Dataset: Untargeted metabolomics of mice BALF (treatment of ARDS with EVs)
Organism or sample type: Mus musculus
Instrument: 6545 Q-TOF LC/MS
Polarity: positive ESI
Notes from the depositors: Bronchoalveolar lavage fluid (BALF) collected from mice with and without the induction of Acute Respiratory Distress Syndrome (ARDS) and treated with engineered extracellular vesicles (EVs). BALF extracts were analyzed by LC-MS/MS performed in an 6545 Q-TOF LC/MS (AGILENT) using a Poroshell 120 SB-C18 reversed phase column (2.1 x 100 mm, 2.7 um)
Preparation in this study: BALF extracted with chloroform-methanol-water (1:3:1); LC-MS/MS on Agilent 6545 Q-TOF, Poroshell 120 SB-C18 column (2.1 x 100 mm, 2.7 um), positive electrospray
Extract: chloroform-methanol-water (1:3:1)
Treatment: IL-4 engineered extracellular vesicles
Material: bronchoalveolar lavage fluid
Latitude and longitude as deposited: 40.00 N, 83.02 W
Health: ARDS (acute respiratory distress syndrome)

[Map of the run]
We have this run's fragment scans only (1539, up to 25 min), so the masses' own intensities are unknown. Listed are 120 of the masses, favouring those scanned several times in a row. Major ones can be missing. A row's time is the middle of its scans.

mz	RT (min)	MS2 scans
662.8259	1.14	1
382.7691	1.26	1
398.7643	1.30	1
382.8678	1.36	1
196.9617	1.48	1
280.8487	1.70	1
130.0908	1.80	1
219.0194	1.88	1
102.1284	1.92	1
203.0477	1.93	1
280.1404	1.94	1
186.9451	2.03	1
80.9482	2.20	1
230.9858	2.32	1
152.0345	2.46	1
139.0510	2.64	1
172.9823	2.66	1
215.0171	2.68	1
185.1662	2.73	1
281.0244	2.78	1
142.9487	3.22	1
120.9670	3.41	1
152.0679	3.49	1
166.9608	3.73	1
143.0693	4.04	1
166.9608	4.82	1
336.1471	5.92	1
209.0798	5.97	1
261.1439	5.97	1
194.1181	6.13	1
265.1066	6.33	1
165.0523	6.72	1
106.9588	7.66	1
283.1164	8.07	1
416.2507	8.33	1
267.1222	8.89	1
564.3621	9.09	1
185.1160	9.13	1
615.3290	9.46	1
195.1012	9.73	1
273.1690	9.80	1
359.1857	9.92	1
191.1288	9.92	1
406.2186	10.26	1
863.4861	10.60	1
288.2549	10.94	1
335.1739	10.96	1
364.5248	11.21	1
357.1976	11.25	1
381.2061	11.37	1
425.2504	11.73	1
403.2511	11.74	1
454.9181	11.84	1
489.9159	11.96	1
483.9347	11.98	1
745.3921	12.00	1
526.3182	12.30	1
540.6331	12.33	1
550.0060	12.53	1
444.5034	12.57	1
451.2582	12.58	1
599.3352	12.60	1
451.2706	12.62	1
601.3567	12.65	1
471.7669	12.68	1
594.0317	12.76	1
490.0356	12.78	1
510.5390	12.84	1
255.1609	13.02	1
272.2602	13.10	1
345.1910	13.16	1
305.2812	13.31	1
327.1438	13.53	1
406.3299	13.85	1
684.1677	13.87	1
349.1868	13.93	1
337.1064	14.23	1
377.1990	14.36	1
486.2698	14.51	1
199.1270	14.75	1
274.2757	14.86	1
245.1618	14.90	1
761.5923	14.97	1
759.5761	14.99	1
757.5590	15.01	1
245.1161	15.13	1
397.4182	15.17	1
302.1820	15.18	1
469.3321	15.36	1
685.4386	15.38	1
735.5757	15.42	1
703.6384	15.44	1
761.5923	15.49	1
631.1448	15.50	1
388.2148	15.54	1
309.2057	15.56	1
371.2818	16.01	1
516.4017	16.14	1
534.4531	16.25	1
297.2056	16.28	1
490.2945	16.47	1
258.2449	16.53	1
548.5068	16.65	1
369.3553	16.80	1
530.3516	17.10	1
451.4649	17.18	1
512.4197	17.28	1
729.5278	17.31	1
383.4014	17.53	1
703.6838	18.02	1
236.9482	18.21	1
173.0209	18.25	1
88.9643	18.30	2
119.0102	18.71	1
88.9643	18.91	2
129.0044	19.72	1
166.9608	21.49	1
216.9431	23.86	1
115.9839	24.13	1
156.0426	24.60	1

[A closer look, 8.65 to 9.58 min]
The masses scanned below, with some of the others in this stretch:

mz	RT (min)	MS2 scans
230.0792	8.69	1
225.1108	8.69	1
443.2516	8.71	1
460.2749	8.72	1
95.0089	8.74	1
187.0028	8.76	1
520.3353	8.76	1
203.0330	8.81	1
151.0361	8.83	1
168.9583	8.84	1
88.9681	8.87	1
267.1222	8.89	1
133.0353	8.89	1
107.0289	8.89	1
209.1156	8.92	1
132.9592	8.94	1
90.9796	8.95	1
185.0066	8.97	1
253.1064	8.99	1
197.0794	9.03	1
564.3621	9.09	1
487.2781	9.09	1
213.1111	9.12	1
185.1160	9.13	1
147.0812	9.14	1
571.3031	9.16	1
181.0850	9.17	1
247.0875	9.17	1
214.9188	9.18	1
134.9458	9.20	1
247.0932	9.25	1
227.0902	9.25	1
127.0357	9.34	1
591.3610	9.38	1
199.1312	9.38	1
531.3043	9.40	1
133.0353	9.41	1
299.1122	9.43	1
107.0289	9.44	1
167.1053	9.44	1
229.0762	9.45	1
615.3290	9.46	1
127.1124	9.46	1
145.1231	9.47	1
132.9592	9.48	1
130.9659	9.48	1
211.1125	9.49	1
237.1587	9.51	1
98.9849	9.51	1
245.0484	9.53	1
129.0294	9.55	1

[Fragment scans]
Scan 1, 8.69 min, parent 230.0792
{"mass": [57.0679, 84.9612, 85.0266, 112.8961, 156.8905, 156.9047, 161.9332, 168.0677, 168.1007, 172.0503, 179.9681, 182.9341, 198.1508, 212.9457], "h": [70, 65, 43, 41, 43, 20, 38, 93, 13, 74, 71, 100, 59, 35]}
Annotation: Ion formula probably C11H13NNaO3+. This ion alone may not settle the call. Some main peaks are unassigned, so the spectrum may be mixed.

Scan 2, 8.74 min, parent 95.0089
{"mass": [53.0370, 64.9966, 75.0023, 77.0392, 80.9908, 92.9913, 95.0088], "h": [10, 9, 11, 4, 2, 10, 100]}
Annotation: Losses from the precursor: HF to 75.0023. Formula: undetermined. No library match.

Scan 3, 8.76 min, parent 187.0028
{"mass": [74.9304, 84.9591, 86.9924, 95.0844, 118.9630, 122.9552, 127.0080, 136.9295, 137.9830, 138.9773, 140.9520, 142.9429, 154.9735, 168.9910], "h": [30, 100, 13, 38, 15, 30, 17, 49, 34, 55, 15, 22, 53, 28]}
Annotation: Likely inorganic or metal-containing ion. This scan alone may not settle the call. (p = 0.78)

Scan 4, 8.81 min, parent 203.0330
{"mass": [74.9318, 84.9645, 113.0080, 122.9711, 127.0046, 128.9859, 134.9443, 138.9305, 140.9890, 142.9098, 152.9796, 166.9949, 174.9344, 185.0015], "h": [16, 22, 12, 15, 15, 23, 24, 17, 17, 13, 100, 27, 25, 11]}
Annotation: Likely inorganic or metal-containing ion. (p = 0.65)

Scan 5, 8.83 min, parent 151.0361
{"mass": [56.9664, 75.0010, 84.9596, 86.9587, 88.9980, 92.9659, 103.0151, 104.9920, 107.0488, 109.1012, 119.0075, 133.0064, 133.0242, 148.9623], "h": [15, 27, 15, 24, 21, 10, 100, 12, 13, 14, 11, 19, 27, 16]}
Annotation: Losses from the precursor: H2O to 133.0242. Formula: undetermined. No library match.

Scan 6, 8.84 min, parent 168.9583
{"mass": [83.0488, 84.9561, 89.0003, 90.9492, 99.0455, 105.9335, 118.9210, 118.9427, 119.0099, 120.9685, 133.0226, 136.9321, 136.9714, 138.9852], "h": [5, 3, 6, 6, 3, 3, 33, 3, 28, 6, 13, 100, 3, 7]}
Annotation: Likely inorganic or metal-containing ion. (p = 0.80)

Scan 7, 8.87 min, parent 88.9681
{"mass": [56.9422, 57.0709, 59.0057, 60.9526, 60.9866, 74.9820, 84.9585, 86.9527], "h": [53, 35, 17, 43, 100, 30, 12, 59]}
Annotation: Likely inorganic or metal-containing ion. (p = 0.80)

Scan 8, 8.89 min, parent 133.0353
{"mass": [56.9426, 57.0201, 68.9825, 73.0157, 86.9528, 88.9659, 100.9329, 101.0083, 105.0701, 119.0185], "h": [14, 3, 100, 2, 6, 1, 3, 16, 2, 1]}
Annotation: Reads as magnesium adduct ion (MgC3H9O4+). (p = 0.74)

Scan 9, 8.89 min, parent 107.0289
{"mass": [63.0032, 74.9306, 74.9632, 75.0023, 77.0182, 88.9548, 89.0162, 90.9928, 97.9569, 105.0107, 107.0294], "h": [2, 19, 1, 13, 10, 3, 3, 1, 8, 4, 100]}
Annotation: Losses from the precursor: CH2O to 77.0182, CH4O to 75.0023. Formula: undetermined. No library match.

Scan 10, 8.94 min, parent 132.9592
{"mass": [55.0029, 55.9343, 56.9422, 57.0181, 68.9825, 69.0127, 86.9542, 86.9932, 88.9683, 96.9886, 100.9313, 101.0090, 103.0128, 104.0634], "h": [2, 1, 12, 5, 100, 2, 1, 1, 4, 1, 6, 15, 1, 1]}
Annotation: Likely inorganic or metal-containing ion. (p = 0.80)

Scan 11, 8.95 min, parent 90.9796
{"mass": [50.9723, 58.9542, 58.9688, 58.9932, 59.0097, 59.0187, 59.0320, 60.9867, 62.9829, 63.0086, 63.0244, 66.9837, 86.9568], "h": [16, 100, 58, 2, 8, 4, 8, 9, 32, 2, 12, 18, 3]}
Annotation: Likely inorganic or metal-containing ion. (p = 0.80)

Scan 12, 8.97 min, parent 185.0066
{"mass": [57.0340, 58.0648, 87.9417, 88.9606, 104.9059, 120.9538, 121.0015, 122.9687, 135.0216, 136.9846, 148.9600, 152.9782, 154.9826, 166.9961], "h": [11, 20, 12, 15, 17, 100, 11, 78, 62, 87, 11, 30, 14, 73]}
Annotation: Likely inorganic or metal-containing ion. (p = 0.80)

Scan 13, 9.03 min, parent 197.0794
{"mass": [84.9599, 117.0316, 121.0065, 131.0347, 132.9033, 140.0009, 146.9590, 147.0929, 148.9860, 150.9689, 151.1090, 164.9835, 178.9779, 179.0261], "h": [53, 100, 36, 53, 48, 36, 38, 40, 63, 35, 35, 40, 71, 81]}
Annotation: Ion formula probably C8H14NaO4+. Some main peaks are unassigned, so the spectrum may be mixed.

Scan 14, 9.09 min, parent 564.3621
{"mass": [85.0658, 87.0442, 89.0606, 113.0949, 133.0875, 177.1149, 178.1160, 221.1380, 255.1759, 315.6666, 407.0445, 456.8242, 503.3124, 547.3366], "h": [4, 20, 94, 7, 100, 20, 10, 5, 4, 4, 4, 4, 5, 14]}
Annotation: Composition C24H54NO13+; not identified further. (p = 1.00).
Peak formulas, by exact mass:
  m/z 87.0442 C4H7O2+
  m/z 89.0606 C4H9O2+
  m/z 177.1149 C11H15NO+•
  m/z 221.1380 C10H21O5+
  m/z 255.1759 C18H23O+
  m/z 547.3366 C24H51O13+ (NH3 lost)

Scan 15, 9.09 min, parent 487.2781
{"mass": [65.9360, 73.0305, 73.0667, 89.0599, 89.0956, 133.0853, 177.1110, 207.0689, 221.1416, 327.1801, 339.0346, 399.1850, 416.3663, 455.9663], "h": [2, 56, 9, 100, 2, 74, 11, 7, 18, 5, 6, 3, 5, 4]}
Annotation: Ion formula probably C21H43O12+. This ion alone may not settle the call.

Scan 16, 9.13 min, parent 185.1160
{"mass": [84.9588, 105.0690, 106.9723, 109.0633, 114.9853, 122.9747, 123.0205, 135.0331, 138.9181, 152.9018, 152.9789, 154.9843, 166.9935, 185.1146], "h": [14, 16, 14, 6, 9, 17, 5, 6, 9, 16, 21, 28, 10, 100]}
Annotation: Composition C8H18NaO3+; not identified further. This ion alone may not settle the call. Some main peaks are unassigned, so the spectrum may be mixed.

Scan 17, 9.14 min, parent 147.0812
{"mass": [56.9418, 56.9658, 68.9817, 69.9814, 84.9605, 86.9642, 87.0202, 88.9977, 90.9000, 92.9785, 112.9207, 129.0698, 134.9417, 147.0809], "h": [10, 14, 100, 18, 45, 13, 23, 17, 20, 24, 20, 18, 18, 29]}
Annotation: Ion formula probably C10H11O+. Some main peaks are unassigned, so the spectrum may be mixed.

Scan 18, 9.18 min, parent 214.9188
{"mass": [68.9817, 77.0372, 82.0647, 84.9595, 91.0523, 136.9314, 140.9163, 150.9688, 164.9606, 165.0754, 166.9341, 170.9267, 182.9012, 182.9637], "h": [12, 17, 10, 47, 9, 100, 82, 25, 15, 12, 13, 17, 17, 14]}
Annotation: Likely inorganic or metal-containing ion. (p = 0.65)

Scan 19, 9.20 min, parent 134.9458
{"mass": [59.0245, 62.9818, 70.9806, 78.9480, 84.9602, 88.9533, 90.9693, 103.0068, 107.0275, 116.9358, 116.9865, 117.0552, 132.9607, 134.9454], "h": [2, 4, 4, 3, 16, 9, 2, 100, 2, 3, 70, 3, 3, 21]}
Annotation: Likely inorganic or metal-containing ion. (p = 0.80)

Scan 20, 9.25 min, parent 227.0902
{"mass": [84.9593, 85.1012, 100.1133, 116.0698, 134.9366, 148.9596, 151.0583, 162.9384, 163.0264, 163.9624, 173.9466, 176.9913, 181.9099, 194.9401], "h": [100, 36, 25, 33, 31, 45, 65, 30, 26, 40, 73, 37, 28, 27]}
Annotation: Formula: undetermined. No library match.

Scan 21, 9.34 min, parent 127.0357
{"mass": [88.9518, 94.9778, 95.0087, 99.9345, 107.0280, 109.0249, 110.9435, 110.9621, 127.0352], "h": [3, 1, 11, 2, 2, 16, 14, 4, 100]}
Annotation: Losses from the precursor: H2O to 109.0249, HF to 107.0280, CH4O to 95.0087. Formula: undetermined. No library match.

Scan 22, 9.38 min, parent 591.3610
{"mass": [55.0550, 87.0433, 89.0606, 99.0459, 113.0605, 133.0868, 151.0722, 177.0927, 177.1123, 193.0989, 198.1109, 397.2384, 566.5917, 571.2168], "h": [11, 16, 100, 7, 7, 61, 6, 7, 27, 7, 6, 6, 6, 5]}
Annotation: Likely HO-PEG13-OH, OCCOCCOCCOCCOCCOCCOCCOCCOCCOCCOCCOCCOCCO (C26H54O14, [M+H]+). (p = 0.83). Class: Organooxygen compounds.
Peak formulas, by exact mass:
  m/z 55.0550 C4H7+
  m/z 89.0606 C4H9O2+
  m/z 113.0605 C6H9O2+
  m/z 133.0868 C6H13O3+
  m/z 177.1123 C8H17O4+
Structure candidates for C26H54O14 [M+H]+, most likely first:
  HO-PEG13-OH, OCCOCCOCCOCCOCCOCCOCCOCCOCCOCCOCCOCCOCCO: 0.83
  something else: 0.17

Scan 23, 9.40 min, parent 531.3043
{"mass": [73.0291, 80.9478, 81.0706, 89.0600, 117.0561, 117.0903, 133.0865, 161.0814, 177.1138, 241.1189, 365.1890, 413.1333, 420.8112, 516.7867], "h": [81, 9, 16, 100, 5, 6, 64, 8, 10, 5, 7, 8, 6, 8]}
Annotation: Ion formula probably C23H47O13+. (p = 0.70).
Peak formulas, by exact mass:
  m/z 73.0291 C3H5O2+
  m/z 81.0706 C6H9+
  m/z 89.0600 C4H9O2+
  m/z 133.0865 C6H13O3+
  m/z 161.0814 C7H13O4+
Structure candidates for C23H46O13 [M+H]+, most likely first:
  O=C(O)CCOCCOCCOCCOCCOCCOCCOCCOCCOCCOCCO: 0.11
  O=COCCOCCOCCOCCOCCOCCOCCOCCOCCOCCOCCO (in silico): 0.07
  COC(=O)COCCOCCOCCOCCOCCOCCOCCOCCOCCOCCO: 0.06
  something else: 0.76

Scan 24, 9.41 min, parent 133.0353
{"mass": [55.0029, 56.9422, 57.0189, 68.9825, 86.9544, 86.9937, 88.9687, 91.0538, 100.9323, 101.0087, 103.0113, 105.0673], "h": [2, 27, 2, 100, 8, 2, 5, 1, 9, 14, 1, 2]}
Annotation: Reads as magnesium adduct ion (MgC3H9O4+). (p = 0.74)

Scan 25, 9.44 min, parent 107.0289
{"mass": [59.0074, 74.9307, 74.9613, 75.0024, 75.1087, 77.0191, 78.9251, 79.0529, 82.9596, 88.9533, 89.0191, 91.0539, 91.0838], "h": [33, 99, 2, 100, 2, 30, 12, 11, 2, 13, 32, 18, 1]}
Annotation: Losses from the precursor: H2O to 89.0191, CH2O to 77.0191, CH4O to 75.0024. Formula: undetermined. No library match.

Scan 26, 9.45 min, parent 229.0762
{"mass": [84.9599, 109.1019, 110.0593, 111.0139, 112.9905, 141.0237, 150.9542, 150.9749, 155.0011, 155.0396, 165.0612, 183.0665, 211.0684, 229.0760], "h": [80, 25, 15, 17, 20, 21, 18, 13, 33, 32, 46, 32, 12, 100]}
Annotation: Reads as calcium adduct ion (CaC9H17O4+). (p = 0.60)

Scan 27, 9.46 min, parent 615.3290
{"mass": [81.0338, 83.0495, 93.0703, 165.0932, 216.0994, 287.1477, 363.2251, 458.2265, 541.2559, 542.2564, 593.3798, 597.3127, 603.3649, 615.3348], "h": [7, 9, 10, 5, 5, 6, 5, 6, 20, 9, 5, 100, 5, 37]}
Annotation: Formula: undetermined. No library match.

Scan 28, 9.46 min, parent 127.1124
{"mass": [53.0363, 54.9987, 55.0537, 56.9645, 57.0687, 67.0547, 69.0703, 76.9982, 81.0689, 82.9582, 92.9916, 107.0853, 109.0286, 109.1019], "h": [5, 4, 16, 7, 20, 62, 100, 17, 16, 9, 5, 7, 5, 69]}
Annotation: Ion C8H15O+, likely [M+H]+ of C8H14O; structure open. (p = 0.79).
Peak formulas, by exact mass:
  m/z 55.0537 C4H7+ (C4H8O lost)
  m/z 67.0547 C5H7+ (C3H8O lost)
  m/z 69.0703 C5H9+ (C3H6O lost)
  m/z 109.1019 C8H13+ (H2O lost)
Structure candidates for C8H14O [M+H]+, most likely first:
  sulcatone, CC(=O)CCC=C(C)C: 0.22
  5-Octen-2-one, CCC=CCCC(C)=O: 0.07
  3,3-dimethylcyclohexan-1-one, CC1(C)CCCC(=O)C1: 0.04
  5-Methyl-5-hepten-2-one, CC=C(C)CCC(C)=O: 0.03
  something else: 0.64

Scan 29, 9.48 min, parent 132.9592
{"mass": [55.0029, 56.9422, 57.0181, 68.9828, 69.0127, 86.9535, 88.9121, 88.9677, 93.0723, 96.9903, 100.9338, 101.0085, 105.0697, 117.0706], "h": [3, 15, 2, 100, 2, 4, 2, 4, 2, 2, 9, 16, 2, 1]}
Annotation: Likely inorganic or metal-containing ion. (p = 0.80)

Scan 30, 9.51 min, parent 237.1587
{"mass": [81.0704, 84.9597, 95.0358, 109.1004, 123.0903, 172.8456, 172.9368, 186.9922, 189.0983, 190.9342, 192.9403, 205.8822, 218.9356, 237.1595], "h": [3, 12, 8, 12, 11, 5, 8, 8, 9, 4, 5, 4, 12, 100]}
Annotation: Composition C11H22N2NaO2+; not identified further. This ion alone may not settle the call.

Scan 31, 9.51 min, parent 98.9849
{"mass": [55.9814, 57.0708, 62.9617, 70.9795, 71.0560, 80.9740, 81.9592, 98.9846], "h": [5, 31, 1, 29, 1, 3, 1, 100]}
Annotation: Likely inorganic or metal-containing ion. This scan alone may not settle the call. (p = 0.78)

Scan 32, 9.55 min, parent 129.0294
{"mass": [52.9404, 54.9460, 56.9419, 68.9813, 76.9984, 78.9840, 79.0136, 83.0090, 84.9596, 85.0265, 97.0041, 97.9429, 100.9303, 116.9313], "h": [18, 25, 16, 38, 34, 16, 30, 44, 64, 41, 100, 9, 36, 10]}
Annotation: Likely inorganic or metal-containing ion. This scan alone may not settle the call. (p = 0.74)

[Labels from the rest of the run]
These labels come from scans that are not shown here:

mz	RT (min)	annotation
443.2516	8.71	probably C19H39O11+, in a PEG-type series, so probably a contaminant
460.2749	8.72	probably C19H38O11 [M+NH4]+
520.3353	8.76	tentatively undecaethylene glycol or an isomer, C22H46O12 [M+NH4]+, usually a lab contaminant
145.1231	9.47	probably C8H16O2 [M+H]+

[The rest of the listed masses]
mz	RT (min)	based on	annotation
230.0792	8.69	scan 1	tentatively C11H13NNaO3+ (the spectrum may be mixed)
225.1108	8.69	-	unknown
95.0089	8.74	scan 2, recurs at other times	unknown (perhaps background, or a peak's tail)
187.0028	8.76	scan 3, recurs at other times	probably an inorganic or metal-containing ion (perhaps background, or a peak's tail)
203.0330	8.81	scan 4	probably an inorganic or metal-containing ion
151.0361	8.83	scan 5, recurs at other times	unknown (perhaps background, or a peak's tail)
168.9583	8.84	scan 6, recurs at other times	probably an inorganic or metal-containing ion (perhaps background, or a peak's tail)
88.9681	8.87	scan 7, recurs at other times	probably an inorganic or metal-containing ion (perhaps background, or a peak's tail)
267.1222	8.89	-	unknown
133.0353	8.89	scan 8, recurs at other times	probably a magnesium adduct ion (perhaps background, or a peak's tail)
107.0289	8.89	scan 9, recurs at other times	unknown (perhaps background, or a peak's tail)
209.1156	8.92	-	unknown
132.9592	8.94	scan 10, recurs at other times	probably an inorganic or metal-containing ion (perhaps background, or a peak's tail)
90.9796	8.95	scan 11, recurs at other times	probably an inorganic or metal-containing ion (perhaps background, or a peak's tail)
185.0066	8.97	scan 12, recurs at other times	probably an inorganic or metal-containing ion (perhaps background, or a peak's tail)
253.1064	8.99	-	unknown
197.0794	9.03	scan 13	tentatively C8H14NaO4+ (the spectrum may be mixed)
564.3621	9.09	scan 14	C24H54NO13+
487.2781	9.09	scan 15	tentatively C21H43O12+, in a PEG-type series, so probably a contaminant
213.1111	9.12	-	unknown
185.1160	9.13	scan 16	probably C8H18NaO3+ (the spectrum may be mixed)
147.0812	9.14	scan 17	tentatively C10H11O+ (the spectrum may be mixed)
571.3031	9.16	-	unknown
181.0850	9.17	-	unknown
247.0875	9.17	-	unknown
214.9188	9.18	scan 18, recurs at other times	probably an inorganic or metal-containing ion (perhaps background, or a peak's tail)
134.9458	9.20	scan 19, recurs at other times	probably an inorganic or metal-containing ion (perhaps background, or a peak's tail)
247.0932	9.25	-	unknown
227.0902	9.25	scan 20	unknown
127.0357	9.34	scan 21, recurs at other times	unknown (perhaps background, or a peak's tail)
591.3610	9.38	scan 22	likely HO-PEG13-OH, C26H54O14 [M+H]+, usually a lab contaminant
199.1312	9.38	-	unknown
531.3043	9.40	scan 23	tentatively C23H47O13+, in a PEG-type series, so probably a contaminant
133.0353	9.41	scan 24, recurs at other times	probably a magnesium adduct ion (perhaps background, or a peak's tail)
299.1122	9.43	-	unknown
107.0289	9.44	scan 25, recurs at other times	unknown (perhaps background, or a peak's tail)
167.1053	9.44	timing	probably [M+Na]+ of the molecule that gives 145.1231 (C8H16O2)
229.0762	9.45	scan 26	probably a calcium adduct ion
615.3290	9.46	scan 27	unknown
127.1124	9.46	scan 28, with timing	probably [M+H-H2O]+ of the molecule that gives 145.1231 (C8H16O2)
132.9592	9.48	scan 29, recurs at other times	probably an inorganic or metal-containing ion (perhaps background, or a peak's tail)
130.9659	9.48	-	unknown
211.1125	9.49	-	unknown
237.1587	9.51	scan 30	probably C11H22N2NaO2+
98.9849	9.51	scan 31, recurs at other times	probably an inorganic or metal-containing ion (perhaps background, or a peak's tail)
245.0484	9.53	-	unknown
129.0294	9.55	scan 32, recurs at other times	probably an inorganic or metal-containing ion (perhaps background, or a peak's tail)

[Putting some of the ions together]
- At 9.47 min, 3 masses probably come from one molecule, C8H16O2: 145.1231 [M+H]+, 167.1053 [M+Na]+ and 127.1124 [M+H-H2O]+.